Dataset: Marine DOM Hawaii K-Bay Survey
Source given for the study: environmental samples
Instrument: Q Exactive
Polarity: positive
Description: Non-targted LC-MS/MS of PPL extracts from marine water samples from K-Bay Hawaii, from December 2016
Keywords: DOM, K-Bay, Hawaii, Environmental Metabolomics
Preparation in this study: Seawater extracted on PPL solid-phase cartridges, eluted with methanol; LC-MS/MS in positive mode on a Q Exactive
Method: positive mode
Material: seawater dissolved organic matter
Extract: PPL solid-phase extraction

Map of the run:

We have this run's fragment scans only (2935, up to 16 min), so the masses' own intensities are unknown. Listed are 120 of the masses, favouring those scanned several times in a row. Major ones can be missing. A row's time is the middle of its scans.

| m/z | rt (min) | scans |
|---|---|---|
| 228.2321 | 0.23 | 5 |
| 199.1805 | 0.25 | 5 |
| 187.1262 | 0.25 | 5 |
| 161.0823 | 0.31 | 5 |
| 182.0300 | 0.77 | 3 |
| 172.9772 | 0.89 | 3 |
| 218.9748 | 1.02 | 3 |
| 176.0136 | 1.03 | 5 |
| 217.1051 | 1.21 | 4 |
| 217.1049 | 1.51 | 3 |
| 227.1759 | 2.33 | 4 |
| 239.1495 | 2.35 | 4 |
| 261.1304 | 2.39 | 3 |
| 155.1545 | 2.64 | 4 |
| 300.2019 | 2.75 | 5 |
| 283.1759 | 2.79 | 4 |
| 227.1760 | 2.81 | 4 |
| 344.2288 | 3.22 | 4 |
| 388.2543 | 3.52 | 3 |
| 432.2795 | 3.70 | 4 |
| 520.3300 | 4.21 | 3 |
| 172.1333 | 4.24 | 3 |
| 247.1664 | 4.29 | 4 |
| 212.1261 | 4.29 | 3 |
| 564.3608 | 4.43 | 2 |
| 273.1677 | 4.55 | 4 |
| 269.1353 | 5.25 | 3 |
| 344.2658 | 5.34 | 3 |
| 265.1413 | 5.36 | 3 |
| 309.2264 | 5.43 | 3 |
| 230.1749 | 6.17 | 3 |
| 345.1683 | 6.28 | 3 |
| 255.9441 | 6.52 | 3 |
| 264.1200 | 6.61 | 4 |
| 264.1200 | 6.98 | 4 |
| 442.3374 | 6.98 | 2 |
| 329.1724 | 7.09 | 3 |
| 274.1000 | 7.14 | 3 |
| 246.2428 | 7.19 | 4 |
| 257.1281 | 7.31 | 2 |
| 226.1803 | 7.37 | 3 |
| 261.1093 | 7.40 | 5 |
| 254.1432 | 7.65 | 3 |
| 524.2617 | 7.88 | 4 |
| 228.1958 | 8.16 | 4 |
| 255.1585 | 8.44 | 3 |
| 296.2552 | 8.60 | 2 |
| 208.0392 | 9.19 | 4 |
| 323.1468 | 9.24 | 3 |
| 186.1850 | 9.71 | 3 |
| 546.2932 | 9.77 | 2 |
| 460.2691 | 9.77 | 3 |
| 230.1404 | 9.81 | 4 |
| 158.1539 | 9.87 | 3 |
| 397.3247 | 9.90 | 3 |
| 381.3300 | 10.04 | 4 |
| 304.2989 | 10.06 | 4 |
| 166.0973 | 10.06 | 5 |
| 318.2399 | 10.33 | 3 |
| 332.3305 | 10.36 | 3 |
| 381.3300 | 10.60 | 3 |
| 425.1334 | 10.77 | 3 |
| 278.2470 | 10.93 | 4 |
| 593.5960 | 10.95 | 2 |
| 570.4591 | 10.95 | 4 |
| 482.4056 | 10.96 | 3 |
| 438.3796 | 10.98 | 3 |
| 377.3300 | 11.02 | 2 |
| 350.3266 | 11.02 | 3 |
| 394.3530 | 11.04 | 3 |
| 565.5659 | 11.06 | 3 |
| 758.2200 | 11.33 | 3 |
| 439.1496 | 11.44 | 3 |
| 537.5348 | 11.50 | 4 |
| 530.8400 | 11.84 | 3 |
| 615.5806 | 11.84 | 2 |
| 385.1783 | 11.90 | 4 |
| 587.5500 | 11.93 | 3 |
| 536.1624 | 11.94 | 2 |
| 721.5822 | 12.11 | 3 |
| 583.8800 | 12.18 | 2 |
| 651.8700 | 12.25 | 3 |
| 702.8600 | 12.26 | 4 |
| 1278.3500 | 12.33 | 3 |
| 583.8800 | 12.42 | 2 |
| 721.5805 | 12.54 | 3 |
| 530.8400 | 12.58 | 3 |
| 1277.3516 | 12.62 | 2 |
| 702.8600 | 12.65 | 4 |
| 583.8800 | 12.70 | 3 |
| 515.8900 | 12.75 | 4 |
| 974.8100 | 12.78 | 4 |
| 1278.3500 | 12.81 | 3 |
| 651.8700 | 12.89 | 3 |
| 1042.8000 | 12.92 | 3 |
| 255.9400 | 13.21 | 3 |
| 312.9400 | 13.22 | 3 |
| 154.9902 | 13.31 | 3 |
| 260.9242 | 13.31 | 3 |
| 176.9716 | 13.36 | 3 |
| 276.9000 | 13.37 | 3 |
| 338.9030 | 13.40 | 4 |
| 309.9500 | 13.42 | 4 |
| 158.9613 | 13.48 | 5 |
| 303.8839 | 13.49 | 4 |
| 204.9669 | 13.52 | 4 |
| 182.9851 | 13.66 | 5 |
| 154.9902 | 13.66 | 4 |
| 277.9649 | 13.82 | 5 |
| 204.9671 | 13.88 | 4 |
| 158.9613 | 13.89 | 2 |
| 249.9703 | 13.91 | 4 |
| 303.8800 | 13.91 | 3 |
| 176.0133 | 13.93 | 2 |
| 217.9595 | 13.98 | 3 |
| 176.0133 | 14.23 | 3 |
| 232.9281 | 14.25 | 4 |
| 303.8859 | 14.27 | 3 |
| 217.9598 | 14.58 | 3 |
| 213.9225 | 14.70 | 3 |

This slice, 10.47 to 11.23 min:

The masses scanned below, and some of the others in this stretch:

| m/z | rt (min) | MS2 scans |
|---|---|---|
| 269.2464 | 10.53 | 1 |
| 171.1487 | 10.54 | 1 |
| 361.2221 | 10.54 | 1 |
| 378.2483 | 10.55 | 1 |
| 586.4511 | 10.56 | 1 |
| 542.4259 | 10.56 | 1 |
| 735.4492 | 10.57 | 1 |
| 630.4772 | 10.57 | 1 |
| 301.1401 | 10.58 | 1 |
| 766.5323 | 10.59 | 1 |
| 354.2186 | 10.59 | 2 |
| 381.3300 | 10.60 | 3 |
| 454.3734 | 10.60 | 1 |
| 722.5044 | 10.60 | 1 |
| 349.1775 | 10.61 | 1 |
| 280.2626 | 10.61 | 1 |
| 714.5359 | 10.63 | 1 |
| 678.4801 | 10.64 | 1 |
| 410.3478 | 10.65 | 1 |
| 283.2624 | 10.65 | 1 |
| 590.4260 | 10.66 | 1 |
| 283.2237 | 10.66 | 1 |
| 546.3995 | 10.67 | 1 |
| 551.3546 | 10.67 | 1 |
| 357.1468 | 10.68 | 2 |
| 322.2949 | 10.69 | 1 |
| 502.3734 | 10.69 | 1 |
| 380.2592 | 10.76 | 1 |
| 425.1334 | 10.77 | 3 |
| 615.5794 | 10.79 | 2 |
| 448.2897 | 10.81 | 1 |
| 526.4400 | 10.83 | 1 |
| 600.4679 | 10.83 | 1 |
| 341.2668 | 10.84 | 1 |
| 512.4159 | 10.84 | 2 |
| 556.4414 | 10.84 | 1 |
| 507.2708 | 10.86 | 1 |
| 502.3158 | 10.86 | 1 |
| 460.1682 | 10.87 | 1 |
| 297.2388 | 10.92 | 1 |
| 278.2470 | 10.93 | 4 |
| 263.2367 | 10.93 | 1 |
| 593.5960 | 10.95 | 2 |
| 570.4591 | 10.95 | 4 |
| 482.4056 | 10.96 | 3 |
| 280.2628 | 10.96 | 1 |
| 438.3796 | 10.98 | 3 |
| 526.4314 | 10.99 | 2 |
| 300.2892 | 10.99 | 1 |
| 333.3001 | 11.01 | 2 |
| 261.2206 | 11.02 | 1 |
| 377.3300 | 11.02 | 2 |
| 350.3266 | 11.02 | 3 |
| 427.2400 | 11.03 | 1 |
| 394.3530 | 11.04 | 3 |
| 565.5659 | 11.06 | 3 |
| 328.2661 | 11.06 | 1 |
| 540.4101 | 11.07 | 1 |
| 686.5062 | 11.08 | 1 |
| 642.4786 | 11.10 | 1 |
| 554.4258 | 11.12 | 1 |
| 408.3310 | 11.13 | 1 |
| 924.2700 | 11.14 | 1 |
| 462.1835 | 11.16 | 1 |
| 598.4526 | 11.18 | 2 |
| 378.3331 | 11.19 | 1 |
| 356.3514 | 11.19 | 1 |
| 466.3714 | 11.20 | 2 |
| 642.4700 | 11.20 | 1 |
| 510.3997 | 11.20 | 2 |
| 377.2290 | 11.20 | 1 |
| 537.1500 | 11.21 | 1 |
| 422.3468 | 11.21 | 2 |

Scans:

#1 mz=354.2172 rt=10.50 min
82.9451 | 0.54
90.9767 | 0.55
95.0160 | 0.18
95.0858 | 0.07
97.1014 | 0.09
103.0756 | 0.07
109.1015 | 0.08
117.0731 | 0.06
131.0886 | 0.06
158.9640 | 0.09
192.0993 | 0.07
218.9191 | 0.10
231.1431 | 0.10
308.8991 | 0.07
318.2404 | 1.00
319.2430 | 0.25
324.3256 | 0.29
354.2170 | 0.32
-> Mass differences fit HCl to 318.2404. Formula: undetermined. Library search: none.

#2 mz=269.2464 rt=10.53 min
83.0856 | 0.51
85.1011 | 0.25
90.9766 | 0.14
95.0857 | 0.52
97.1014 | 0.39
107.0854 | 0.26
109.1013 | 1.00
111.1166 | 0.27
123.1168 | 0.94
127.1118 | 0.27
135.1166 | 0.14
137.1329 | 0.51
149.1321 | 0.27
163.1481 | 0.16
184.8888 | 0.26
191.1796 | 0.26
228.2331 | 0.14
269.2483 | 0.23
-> C17H33O2+; most likely C17H32O2 as [M+H]+. No structure assigned.
Peaks: 83.0856 C6H11+ (C11H22O2 lost); 85.1011 C6H13+ (C11H20O2 lost); 95.0857 C7H11+ (C10H22O2 lost); 97.1014 C7H13+ (C10H20O2 lost); 107.0854 C8H11+; 109.1013 C8H13+ (C9H20O2 lost); 111.1166 C8H15+ (C9H18O2 lost); 123.1168 C9H15+ (C8H18O2 lost); 127.1118 C8H15O+ (C9H18O lost); 135.1166 C10H15+; 137.1329 C10H17+ (C7H16O2 lost); 191.1796 C14H23+; 269.2483 C17H33O2+ precursor

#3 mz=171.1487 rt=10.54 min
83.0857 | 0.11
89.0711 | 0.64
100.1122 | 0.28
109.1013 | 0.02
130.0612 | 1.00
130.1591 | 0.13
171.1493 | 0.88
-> C9H19N2O+; most likely C9H18N2O as [M+H]+. No structure assigned.

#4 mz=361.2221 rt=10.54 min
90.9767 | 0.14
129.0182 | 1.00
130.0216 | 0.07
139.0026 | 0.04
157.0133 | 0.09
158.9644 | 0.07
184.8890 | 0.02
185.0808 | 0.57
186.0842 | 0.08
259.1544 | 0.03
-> Likely Tributyl citrate, CCCCOC(=O)CC(O)(CC(=O)OCCCC)C(=O)OCCCC (C18H32O7, [M+H]+). Likely class: Carboxylic acids and derivatives.
Peaks: 129.0182 C5H5O4+; 157.0133 C6H5O5+; 185.0808 C9H13O4+ (C9H20O3 lost)
Structure candidates for C18H32O7 [M+H]+, most likely first: Tributyl citrate, CCCCOC(=O)CC(O)(CC(=O)OCCCC)C(=O)OCCCC: 0.80; tris(2-methylpropyl) 2-hydroxypropane-1,2,3-tricarboxylate, CC(C)COC(=O)CC(O)(CC(=O)OCC(C)C)C(=O)OCC(C)C: 0.05; none of these: 0.15

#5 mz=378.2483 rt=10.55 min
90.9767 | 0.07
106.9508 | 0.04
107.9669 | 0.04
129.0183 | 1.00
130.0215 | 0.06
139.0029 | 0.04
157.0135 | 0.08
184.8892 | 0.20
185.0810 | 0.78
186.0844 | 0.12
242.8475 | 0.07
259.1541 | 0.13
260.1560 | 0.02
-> Appears at about the same time as scan 4, and together they fit one molecule, C18H32O7, as [M+H]+ there and [M+NH4]+ here. [M+NH4]+ of C18H32O7; best candidate, uncertain: Tributyl citrate, CCCCOC(=O)CC(O)(CC(=O)OCCCC)C(=O)OCCCC. Likely class: Carboxylic acids and derivatives.
Peaks: 129.0183 C5H5O4+; 157.0135 C6H5O5+; 185.0810 C9H13O4+; 259.1541 C13H23O5+ (C5H13NO2 lost)
Structure candidates for C18H32O7 [M+NH4]+, most likely first: Tributyl citrate, CCCCOC(=O)CC(O)(CC(=O)OCCCC)C(=O)OCCCC: 0.69; tris(2-methylpropyl) 2-hydroxypropane-1,2,3-tricarboxylate, CC(C)COC(=O)CC(O)(CC(=O)OCC(C)C)C(=O)OCC(C)C: 0.05; dibutyl 2-(1-butylperoxyethenyl)-2-hydroxybutanedioate, C=C(OOCCCC)C(O)(CC(=O)OCCCC)C(=O)OCCCC: 0.03; none of these: 0.23

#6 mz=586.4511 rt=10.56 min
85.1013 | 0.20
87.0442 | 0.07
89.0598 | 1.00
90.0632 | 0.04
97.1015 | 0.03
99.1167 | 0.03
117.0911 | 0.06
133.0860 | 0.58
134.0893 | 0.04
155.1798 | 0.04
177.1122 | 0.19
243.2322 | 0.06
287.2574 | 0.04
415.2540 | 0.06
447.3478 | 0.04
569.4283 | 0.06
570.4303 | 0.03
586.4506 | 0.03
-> [M+NH4]+ of C29H60O10; probably CCCCCCCCCCCOCCOCCOCCOCCOCCOCCOCCOCCOCCO or a near isomer.
Peaks: 85.1013 C6H13+; 87.0442 C4H7O2+; 89.0598 C4H9O2+; 117.0911 C6H13O2+; 133.0860 C6H13O3+; 155.1798 C11H23+; 177.1122 C8H17O4+; 243.2322 C15H31O2+; 287.2574 C17H35O3+; 415.2540 C18H39O10+ (C11H25N lost); 569.4283 C29H61O10+ (NH3 lost); 586.4506 C29H64NO10+ precursor

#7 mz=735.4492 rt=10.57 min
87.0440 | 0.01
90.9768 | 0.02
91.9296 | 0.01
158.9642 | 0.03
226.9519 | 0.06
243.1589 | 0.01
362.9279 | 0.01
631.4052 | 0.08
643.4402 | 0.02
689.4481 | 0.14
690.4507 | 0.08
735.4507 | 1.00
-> Mass differences fit CH2O2 to 689.4481. Formula: undetermined. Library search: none.

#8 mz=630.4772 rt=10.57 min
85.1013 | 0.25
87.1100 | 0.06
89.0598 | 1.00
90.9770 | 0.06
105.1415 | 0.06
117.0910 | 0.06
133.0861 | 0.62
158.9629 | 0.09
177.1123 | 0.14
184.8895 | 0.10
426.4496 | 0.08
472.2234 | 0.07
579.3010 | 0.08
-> Best ion formula, uncertain: C31H68NO11+.
Peaks: 85.1013 C6H13+; 89.0598 C4H9O2+; 117.0910 C6H13O2+; 133.0861 C6H13O3+; 177.1123 C8H17O4+

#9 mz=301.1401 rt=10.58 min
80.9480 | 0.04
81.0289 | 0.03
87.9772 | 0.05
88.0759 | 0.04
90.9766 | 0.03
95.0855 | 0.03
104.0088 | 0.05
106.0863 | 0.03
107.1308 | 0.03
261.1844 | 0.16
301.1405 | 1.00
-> Composition C16H22NaO4+; not identified further. This scan alone may not settle the call.

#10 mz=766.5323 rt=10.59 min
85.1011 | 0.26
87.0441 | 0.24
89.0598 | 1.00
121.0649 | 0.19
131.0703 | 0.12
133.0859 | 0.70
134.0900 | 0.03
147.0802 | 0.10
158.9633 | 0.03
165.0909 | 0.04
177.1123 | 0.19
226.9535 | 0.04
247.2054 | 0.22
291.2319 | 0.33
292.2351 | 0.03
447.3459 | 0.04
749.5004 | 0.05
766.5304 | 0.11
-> [M+NH4]+ of C39H72O13; a weak lead is CCCCCCCCCc1ccc(OCCOCCOCCOCCOCCOCCOCCOCCOCCOCCOCCOCCO)cc1 or something close to it.
Peaks: 85.1011 C6H13+; 87.0441 C4H7O2+; 89.0598 C4H9O2+; 121.0649 C8H9O+; 131.0703 C6H11O3+; 133.0859 C6H13O3+; 147.0802 C10H11O+; 177.1123 C8H17O4+; 247.2054 C17H27O+; 291.2319 C19H31O2+; 749.5004 C39H73O13+ (NH3 lost); 766.5304 C39H76NO13+ precursor
Structure candidates for C39H72O13 [M+NH4]+, most likely first: CCCCCCCCCc1ccc(OCCOCCOCCOCCOCCOCCOCCOCCOCCOCCOCCOCCO)cc1: 0.33; CCCCCCC(C)(C)c1ccc(OCCOCCOCCOCCOCCOCCOCCOCCOCCOCCOCCOCCO)cc1: 0.04; none of these: 0.63

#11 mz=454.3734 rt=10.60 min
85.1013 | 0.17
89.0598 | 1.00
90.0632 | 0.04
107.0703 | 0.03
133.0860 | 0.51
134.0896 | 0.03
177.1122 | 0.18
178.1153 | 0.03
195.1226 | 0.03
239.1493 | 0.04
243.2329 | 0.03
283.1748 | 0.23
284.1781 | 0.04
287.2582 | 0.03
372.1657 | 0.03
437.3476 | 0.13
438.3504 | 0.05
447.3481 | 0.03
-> [M+NH4]+ of C23H48O7; a weak lead is CCCCCCCCCCCOCCOCCOCCOCCOCCOCCO or something close to it.
Peaks: 85.1013 C6H13+; 89.0598 C4H9O2+; 133.0860 C6H13O3+; 177.1122 C8H17O4+; 283.1748 C12H27O7+ (C11H25N lost); 437.3476 C23H49O7+ (NH3 lost)

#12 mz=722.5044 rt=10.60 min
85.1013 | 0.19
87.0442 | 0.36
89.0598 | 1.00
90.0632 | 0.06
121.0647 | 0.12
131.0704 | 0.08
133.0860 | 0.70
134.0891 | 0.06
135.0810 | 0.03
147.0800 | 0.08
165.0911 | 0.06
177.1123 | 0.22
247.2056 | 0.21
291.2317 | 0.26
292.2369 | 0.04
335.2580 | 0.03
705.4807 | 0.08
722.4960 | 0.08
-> [M+NH4]+ of C37H68O12; a weak lead is CCCCCCCCCc1ccc(OCCOCCOCCOCCOCCOCCOCCOCCOCCOCCOCCO)cc1 or something close to it. Likely class: Phenol ethers.
Peaks: 85.1013 C6H13+; 87.0442 C4H7O2+; 89.0598 C4H9O2+; 121.0647 C8H9O+; 131.0704 C6H11O3+; 133.0860 C6H13O3+; 147.0800 C10H11O+; 165.0911 C10H13O2+; 177.1123 C8H17O4+; 247.2056 C17H27O+; 291.2317 C19H31O2+; 705.4807 C37H69O12+ (NH3 lost)
Structure candidates for C37H68O12 [M+NH4]+, most likely first: CCCCCCCCCc1ccc(OCCOCCOCCOCCOCCOCCOCCOCCOCCOCCOCCO)cc1: 0.37; CCCCCCC(C)(C)c1ccc(OCCOCCOCCOCCOCCOCCOCCOCCOCCOCCOCCO)cc1: 0.11; CCC(C)CCC(CC)c1ccc(OCCOCCOCCOCCOCCOCCOCCOCCOCCOCCOCCO)cc1: 0.06; none of these: 0.46

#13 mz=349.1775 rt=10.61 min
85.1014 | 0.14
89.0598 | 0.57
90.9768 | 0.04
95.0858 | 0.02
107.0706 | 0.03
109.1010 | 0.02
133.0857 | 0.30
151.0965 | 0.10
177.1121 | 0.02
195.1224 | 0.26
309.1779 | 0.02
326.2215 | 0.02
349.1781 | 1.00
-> Formula candidates: C16H30O6P+ 0.54. Top candidate: [M+H]+ of C16H29O6P. Under C16H30O6P+: fragments: 133.0857 C6H13O3+, 107.0706 C4H11O3+, 89.0598 C4H9O2+, 85.1014 C6H13+. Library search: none.

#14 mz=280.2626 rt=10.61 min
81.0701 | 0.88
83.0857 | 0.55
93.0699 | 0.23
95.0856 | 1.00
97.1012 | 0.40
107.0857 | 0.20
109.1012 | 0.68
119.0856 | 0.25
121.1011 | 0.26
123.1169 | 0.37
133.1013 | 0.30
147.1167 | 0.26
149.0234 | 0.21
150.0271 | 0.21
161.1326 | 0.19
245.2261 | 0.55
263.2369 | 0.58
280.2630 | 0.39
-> Likely the lipid FA 18:2 amide (C18H33NO, [M+H]+).
Peaks: 81.0701 C6H9+ (C12H25NO lost); 83.0857 C6H11+ (C12H23NO lost); 93.0699 C7H9+ (C11H25NO lost); 95.0856 C7H11+ (C11H23NO lost); 97.1012 C7H13+ (C11H21NO lost); 107.0857 C8H11+ (C10H23NO lost); 109.1012 C8H13+ (C10H21NO lost); 119.0856 C9H11+; 121.1011 C9H13+ (C9H21NO lost); 123.1169 C9H15+ (C9H19NO lost); 133.1013 C10H13+; 147.1167 C11H15+; 245.2261 C18H29+ (H2O + NH3 lost); 263.2369 C18H31O+ (NH3 lost); 280.2630 C18H34NO+ precursor

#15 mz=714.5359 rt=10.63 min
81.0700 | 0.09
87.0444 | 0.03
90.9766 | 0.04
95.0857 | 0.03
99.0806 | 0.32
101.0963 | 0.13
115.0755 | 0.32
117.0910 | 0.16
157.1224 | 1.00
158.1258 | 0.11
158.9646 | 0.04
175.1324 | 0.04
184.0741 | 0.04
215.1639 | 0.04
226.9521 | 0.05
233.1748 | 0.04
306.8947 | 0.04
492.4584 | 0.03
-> Best ion formula, uncertain: C36H76NO12+.
Peaks: 81.0700 C6H9+; 99.0806 C6H11O+; 101.0963 C6H13O+; 115.0755 C6H11O2+; 117.0910 C6H13O2+; 157.1224 C9H17O2+
Structure candidates for C36H72O12 [M+NH4]+, most likely first: C=CCOCC(C)OCC(C)OCC(C)OCC(C)OCC(C)OCC(C)OCC(C)OCC(C)OCC(C)OCC(C)OCC(C)O (in silico): 0.17; none of these: 0.83

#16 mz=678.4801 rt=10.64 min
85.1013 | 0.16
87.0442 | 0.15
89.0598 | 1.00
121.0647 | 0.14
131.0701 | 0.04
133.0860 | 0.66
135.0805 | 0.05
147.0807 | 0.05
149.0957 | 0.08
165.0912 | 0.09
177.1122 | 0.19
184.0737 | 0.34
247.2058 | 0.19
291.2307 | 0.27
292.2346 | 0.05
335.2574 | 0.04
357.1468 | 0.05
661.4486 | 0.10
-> Formula: undetermined. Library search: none.

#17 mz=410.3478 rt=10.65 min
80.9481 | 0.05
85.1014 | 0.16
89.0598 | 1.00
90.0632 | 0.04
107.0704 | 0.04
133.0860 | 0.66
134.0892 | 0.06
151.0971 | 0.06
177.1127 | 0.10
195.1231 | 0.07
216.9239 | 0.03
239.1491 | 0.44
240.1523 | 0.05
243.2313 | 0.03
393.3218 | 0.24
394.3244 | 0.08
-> [M+NH4]+ of C21H44O6; a weak lead is 2-[2-[2-[2-(2-undecoxyethoxy)ethoxy]ethoxy]ethoxy]ethanol, CCCCCCCCCCCOCCOCCOCCOCCOCCO or something close to it. Likely class: Organooxygen compounds.
Peaks: 85.1014 C6H13+; 151.0971 C6H15O4+; 195.1231 C8H19O5+; 239.1491 C10H23O6+ (C11H25N lost); 393.3218 C21H45O6+ (NH3 lost)

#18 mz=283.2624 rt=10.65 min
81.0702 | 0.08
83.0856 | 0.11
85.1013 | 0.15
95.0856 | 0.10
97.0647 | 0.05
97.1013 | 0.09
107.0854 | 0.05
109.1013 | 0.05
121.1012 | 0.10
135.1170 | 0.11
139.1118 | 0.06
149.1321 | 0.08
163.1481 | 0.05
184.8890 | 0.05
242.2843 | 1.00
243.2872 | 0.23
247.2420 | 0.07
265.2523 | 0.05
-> C18H35O2+; most likely C18H34O2 as [M+H]+. No structure assigned.

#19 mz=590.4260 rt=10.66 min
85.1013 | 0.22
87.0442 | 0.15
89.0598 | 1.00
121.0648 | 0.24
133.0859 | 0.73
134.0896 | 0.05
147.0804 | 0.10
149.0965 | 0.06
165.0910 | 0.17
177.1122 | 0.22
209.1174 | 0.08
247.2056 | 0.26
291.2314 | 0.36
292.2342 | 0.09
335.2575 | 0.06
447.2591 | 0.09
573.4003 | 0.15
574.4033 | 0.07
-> [M+NH4]+ of C31H56O9; a weak lead is CCCCCCCCCc1ccc(OCCOCCOCCOCCOCCOCCOCCOCCO)cc1 or something close to it. Likely class: Phenol ethers.
Peaks: 85.1013 C6H13+; 87.0442 C4H7O2+; 121.0648 C8H9O+; 147.0804 C10H11O+; 149.0965 C10H13O+; 165.0910 C10H13O2+; 209.1174 C12H17O3+; 247.2056 C17H27O+; 291.2314 C19H31O2+; 447.2591 C22H39O9+ (C9H21N lost); 573.4003 C31H57O9+ (NH3 lost)
Structure candidates for C31H56O9 [M+NH4]+, most likely first: CCCCCCCCCc1ccc(OCCOCCOCCOCCOCCOCCOCCOCCO)cc1: 0.30; CCCCCCC(C)(C)c1ccc(OCCOCCOCCOCCOCCOCCOCCOCCO)cc1: 0.20; none of these: 0.50

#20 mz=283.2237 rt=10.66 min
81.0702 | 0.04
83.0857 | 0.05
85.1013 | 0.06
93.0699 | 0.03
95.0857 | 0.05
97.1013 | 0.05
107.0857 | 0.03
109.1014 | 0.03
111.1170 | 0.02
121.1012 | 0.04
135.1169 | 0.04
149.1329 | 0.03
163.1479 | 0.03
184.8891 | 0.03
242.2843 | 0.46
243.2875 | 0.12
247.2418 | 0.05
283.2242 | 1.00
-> Best ion formula, uncertain: C15H32NaO3+. Another ion of the same compound would help confirm this.

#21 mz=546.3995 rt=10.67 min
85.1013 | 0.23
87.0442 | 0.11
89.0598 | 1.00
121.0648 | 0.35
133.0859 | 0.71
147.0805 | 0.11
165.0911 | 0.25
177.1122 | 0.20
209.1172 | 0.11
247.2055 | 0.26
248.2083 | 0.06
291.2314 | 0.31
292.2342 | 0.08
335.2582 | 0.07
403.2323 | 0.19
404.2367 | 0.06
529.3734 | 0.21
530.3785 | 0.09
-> [M+NH4]+ of C29H52O8; a weak lead is CCCCCCCCCc1ccc(OCCOCCOCCOCCOCCOCCOCCO)cc1 or something close to it. Likely class: Benzene and substituted derivatives.
Peaks: 85.1013 C6H13+; 87.0442 C4H7O2+; 121.0648 C8H9O+; 147.0805 C10H11O+; 165.0911 C10H13O2+; 209.1172 C12H17O3+; 247.2055 C17H27O+; 291.2314 C19H31O2+; 403.2323 C20H35O8+ (C9H21N lost); 529.3734 C29H53O8+ (NH3 lost)
Structure candidates for C29H52O8 [M+NH4]+, most likely first: CCCCCCCCCc1ccc(OCCOCCOCCOCCOCCOCCOCCO)cc1: 0.22; CCCCCCC(C)(C)c1ccc(OCCOCCOCCOCCOCCOCCOCCO)cc1: 0.18; none of these: 0.60

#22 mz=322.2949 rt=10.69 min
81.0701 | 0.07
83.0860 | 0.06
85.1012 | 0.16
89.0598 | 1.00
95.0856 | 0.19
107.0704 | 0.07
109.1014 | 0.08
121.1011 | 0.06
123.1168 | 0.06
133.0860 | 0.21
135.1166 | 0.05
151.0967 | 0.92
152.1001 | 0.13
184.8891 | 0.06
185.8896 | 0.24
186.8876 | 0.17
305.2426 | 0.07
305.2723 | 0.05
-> [M+NH4]+ of C17H36O4; a weak lead is 2-[2-(2-undecoxyethoxy)ethoxy]ethanol, CCCCCCCCCCCOCCOCCOCCO or something close to it.
Peaks: 81.0701 C6H9+; 83.0860 C6H11+; 85.1012 C6H13+; 95.0856 C7H11+; 107.0704 C4H11O3+; 109.1014 C8H13+; 121.1011 C9H13+; 123.1168 C9H15+; 135.1166 C10H15+; 151.0967 C6H15O4+ (C11H25N lost)

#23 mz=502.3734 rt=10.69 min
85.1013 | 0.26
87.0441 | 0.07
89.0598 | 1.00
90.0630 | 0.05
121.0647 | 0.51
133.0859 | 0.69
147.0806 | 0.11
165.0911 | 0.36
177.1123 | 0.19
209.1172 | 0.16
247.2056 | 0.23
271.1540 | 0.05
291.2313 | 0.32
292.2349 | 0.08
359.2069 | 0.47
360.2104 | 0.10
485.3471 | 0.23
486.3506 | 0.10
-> C27H52NO7+; most likely C27H48O7 as [M+NH4]+. No structure assigned. Likely class: Benzene and substituted derivatives.
Peaks: 85.1013 C6H13+; 87.0441 C4H7O2+; 121.0647 C8H9O+; 147.0806 C10H11O+; 165.0911 C10H13O2+; 209.1172 C12H17O3+; 247.2056 C17H27O+; 271.1540 C14H23O5+; 359.2069 C18H31O7+ (C9H21N lost); 485.3471 C27H49O7+ (NH3 lost)
Structure candidates for C27H48O7 [M+NH4]+, most likely first: CCCCCCC(C)(C)c1ccc(OCCOCCOCCOCCOCCOCCO)cc1: 0.21; CCCCCCCCCc1ccc(OCCOCCOCCOCCOCCOCCO)cc1: 0.14; none of these: 0.65

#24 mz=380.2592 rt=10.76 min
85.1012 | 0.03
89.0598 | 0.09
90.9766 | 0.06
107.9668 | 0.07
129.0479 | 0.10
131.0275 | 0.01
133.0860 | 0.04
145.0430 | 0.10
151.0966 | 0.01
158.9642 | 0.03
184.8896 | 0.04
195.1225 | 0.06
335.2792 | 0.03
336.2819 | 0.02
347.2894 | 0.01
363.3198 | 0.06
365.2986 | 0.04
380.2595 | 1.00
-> Formula: undetermined. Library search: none.

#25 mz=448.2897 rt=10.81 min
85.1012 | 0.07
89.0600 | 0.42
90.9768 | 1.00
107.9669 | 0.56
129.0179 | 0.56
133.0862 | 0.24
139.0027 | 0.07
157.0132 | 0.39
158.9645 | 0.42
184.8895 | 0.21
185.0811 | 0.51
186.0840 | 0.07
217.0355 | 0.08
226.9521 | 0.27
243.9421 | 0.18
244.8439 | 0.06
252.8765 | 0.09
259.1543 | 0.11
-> Best ion formula, uncertain: C22H42NO8+. Much of the strong signal is not assigned to this ion.

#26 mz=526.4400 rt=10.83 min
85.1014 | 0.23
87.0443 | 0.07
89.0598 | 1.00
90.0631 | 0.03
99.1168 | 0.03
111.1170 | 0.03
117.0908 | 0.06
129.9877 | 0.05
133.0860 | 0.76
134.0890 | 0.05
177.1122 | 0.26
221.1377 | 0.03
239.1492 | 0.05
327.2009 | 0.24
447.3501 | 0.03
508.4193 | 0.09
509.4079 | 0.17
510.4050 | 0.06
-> Formula: undetermined. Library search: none.

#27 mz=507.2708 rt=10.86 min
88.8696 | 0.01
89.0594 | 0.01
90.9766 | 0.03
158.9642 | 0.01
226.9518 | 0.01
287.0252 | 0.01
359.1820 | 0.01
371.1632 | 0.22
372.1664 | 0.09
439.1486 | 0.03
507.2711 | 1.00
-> Composition C29H40NaO6+; not identified further. Another ion of the same compound would help confirm this.

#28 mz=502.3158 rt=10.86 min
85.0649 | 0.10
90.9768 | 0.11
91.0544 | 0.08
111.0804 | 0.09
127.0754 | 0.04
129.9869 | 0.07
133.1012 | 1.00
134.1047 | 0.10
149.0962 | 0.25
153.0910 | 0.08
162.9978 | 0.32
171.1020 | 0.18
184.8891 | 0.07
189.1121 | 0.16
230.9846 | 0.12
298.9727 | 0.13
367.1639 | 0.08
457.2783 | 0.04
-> Likely CCCc1ccc(C2OC(C(O)CO)C3OC(c4ccc(CCC)cc4)OC(CCC)C3O2)cc1 (C29H40O6, [M+NH4]+).
Peaks: 85.0649 C5H9O+; 91.0544 C7H7+ benzyl/tropylium; 111.0804 C7H11O+; 127.0754 C7H11O2+; 133.1012 C10H13+; 149.0962 C10H13O+; 153.0910 C9H13O2+; 171.1020 C9H15O3+; 189.1121 C9H17O4+
Structure candidates for C29H40O6 [M+NH4]+, most likely first: CCCc1ccc(C2OC(C(O)CO)C3OC(c4ccc(CCC)cc4)OC(CCC)C3O2)cc1: 0.73; none of these: 0.27

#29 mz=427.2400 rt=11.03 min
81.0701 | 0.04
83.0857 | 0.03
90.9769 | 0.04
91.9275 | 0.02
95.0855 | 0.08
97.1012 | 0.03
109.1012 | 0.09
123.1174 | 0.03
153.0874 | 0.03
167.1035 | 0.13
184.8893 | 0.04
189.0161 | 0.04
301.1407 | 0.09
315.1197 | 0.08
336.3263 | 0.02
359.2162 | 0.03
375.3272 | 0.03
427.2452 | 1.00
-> Formula: undetermined. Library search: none.

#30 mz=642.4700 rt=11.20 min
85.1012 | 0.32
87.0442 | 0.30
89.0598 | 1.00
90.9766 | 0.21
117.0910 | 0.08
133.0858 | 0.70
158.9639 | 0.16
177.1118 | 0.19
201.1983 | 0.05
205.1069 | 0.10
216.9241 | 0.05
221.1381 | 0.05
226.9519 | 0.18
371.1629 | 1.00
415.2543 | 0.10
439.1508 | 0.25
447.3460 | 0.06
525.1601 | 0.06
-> Best ion formula, uncertain: C39H64NO6+.
Peaks: 85.1012 C6H13+; 87.0442 C4H7O2+; 117.0910 C6H13O2+; 205.1069 C9H17O5+; 447.3460 C28H47O4+ (C11H17NO2 lost)

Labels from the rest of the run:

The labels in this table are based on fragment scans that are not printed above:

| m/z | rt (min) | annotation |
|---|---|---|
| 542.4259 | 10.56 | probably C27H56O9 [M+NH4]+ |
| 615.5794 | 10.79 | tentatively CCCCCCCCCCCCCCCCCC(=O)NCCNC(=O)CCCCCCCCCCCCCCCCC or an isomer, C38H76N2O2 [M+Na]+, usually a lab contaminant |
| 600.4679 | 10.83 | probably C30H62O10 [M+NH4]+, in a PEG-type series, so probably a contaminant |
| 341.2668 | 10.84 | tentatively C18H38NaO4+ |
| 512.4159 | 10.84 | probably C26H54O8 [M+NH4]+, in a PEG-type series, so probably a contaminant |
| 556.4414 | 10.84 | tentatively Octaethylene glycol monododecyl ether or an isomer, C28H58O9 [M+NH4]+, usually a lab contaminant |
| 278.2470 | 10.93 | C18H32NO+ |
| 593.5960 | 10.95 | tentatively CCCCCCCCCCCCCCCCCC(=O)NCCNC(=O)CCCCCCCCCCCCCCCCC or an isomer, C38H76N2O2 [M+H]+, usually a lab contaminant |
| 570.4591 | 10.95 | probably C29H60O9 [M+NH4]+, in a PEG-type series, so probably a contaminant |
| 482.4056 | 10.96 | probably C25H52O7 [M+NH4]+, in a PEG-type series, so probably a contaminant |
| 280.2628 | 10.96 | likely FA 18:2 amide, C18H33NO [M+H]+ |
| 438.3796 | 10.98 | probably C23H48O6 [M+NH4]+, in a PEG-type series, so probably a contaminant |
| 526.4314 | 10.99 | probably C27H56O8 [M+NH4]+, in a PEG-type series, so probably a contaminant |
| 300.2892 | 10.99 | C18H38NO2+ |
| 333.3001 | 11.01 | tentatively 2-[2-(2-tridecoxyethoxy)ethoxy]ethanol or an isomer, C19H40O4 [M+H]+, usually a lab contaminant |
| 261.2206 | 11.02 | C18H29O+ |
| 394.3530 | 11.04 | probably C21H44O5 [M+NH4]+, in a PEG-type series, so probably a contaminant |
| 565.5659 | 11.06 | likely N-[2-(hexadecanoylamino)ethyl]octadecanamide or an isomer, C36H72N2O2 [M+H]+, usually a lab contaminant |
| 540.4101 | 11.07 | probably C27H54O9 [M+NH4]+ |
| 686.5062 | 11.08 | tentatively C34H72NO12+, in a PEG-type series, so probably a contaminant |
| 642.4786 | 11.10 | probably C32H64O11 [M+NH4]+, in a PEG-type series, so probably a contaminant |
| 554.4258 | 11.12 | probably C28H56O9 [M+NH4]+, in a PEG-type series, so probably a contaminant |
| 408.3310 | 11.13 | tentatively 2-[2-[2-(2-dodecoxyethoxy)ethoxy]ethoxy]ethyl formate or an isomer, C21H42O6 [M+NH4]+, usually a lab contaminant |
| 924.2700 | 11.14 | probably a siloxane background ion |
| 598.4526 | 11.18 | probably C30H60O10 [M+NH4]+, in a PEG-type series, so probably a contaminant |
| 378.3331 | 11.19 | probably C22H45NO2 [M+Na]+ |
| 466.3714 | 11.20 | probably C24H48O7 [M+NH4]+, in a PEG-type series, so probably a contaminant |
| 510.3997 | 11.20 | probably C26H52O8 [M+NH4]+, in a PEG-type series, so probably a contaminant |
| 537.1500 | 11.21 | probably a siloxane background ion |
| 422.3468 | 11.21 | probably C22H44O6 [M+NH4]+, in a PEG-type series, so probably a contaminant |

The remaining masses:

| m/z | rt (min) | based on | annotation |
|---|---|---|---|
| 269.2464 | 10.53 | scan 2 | probably C17H32O2 [M+H]+ |
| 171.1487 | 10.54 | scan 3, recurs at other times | probably C9H18N2O [M+H]+ (perhaps background, or a peak's tail) |
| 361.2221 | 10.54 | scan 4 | likely Tributyl citrate, C18H32O7 [M+H]+, usually a lab contaminant |
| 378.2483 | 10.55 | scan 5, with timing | probably [M+NH4]+ of the molecule that gives 361.2221 (likely Tributyl citrate), usually a lab contaminant |
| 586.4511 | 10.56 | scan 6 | likely CCCCCCCCCCCOCCOCCOCCOCCOCCOCCOCCOCCOCCO or an isomer, C29H60O10 [M+NH4]+, usually a lab contaminant |
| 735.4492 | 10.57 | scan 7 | unknown |
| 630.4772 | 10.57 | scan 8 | tentatively C31H68NO11+ |
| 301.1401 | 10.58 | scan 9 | probably C16H22NaO4+ |
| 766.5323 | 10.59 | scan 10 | tentatively CCCCCCCCCc1ccc(OCCOCCOCCOCCOCCOCCOCCOCCOCCOCCOCCOCCO)cc1 or an isomer, C39H72O13 [M+NH4]+, usually a lab contaminant |
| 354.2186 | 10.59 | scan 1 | unknown |
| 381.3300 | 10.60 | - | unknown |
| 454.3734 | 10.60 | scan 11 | tentatively CCCCCCCCCCCOCCOCCOCCOCCOCCOCCO or an isomer, C23H48O7 [M+NH4]+, usually a lab contaminant |
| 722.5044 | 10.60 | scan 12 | tentatively CCCCCCCCCc1ccc(OCCOCCOCCOCCOCCOCCOCCOCCOCCOCCOCCO)cc1 or an isomer, C37H68O12 [M+NH4]+, usually a lab contaminant |
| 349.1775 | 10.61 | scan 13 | unknown |
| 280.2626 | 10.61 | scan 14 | likely FA 18:2 amide, C18H33NO [M+H]+ |
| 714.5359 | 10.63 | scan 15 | tentatively C36H76NO12+ |
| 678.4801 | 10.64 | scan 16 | unknown |
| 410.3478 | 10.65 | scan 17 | tentatively 2-[2-[2-[2-(2-undecoxyethoxy)ethoxy]ethoxy]ethoxy]ethanol or an isomer, C21H44O6 [M+NH4]+, usually a lab contaminant |
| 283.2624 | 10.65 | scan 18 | probably C18H34O2 [M+H]+ |
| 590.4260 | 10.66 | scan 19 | tentatively CCCCCCCCCc1ccc(OCCOCCOCCOCCOCCOCCOCCOCCO)cc1 or an isomer, C31H56O9 [M+NH4]+, usually a lab contaminant |
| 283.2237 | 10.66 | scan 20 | tentatively C15H32NaO3+ |
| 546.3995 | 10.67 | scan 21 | tentatively CCCCCCCCCc1ccc(OCCOCCOCCOCCOCCOCCOCCO)cc1 or an isomer, C29H52O8 [M+NH4]+, usually a lab contaminant |
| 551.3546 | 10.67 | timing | probably [M+Na]+ of the molecule that gives 546.3995 (tentatively CCCCCCCCCc1ccc(OCCOCCOCCOCCOCCOCCOCCO)cc1 or an isomer), usually a lab contaminant |
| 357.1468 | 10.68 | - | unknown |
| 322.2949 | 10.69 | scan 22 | tentatively 2-[2-(2-undecoxyethoxy)ethoxy]ethanol or an isomer, C17H36O4 [M+NH4]+, usually a lab contaminant |
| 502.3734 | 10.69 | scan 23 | probably C27H48O7 [M+NH4]+, in a PEG-type series, so probably a contaminant |
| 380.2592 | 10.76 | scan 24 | unknown |
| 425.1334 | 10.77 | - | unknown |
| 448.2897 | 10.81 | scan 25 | tentatively C22H42NO8+ (the spectrum may be mixed) |
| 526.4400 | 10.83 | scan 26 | unknown |
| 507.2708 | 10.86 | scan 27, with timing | probably [M+Na]+ of the molecule that gives 502.3158 (C29H40O6) |
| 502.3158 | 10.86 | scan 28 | likely CCCc1ccc(C2OC(C(O)CO)C3OC(c4ccc(CCC)cc4)OC(CCC)C3O2)cc1, C29H40O6 [M+NH4]+ |
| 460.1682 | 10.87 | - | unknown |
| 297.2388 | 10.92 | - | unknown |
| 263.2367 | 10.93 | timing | probably [M+H-NH3]+ of the molecule that gives 280.2628 (likely FA 18:2 amide) |
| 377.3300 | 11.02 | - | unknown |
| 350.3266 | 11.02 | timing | probably [M+NH4]+ of the molecule that gives 333.3001 (tentatively 2-[2-(2-tridecoxyethoxy)ethoxy]ethanol or an isomer), usually a lab contaminant |
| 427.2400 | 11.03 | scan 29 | unknown |
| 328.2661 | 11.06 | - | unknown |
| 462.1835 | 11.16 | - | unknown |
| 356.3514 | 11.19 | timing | probably [M+H]+ of the molecule that gives 378.3331 (C22H45NO2) |
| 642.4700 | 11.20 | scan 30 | tentatively C39H64NO6+ |
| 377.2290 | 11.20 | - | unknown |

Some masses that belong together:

- At 10.54 min, 2 masses probably come from one molecule, likely Tributyl citrate (C18H32O7), usually a lab contaminant: 361.2221 [M+H]+ and 378.2483 [M+NH4]+.
- At 10.67 min, 2 masses probably come from one molecule, tentatively CCCCCCCCCc1ccc(OCCOCCOCCOCCOCCOCCOCCO)cc1 or an isomer (C29H52O8), usually a lab contaminant: 546.3995 [M+NH4]+ and 551.3546 [M+Na]+.
- At 10.86 min, 2 masses probably come from one molecule, likely CCCc1ccc(C2OC(C(O)CO)C3OC(c4ccc(CCC)cc4)OC(CCC)C3O2)cc1 (C29H40O6): 502.3158 [M+NH4]+ and 507.2708 [M+Na]+.
- At 10.96 min, 2 masses probably come from one molecule, likely FA 18:2 amide (C18H33NO): 280.2628 [M+H]+ and 263.2367 [M+H-NH3]+.
- At 11.01 min, 2 masses probably come from one molecule, tentatively 2-[2-(2-tridecoxyethoxy)ethoxy]ethanol or an isomer (C19H40O4), usually a lab contaminant: 333.3001 [M+H]+ and 350.3266 [M+NH4]+.
- At 11.19 min, 2 masses probably come from one molecule, C22H45NO2: 378.3331 [M+Na]+ and 356.3514 [M+H]+.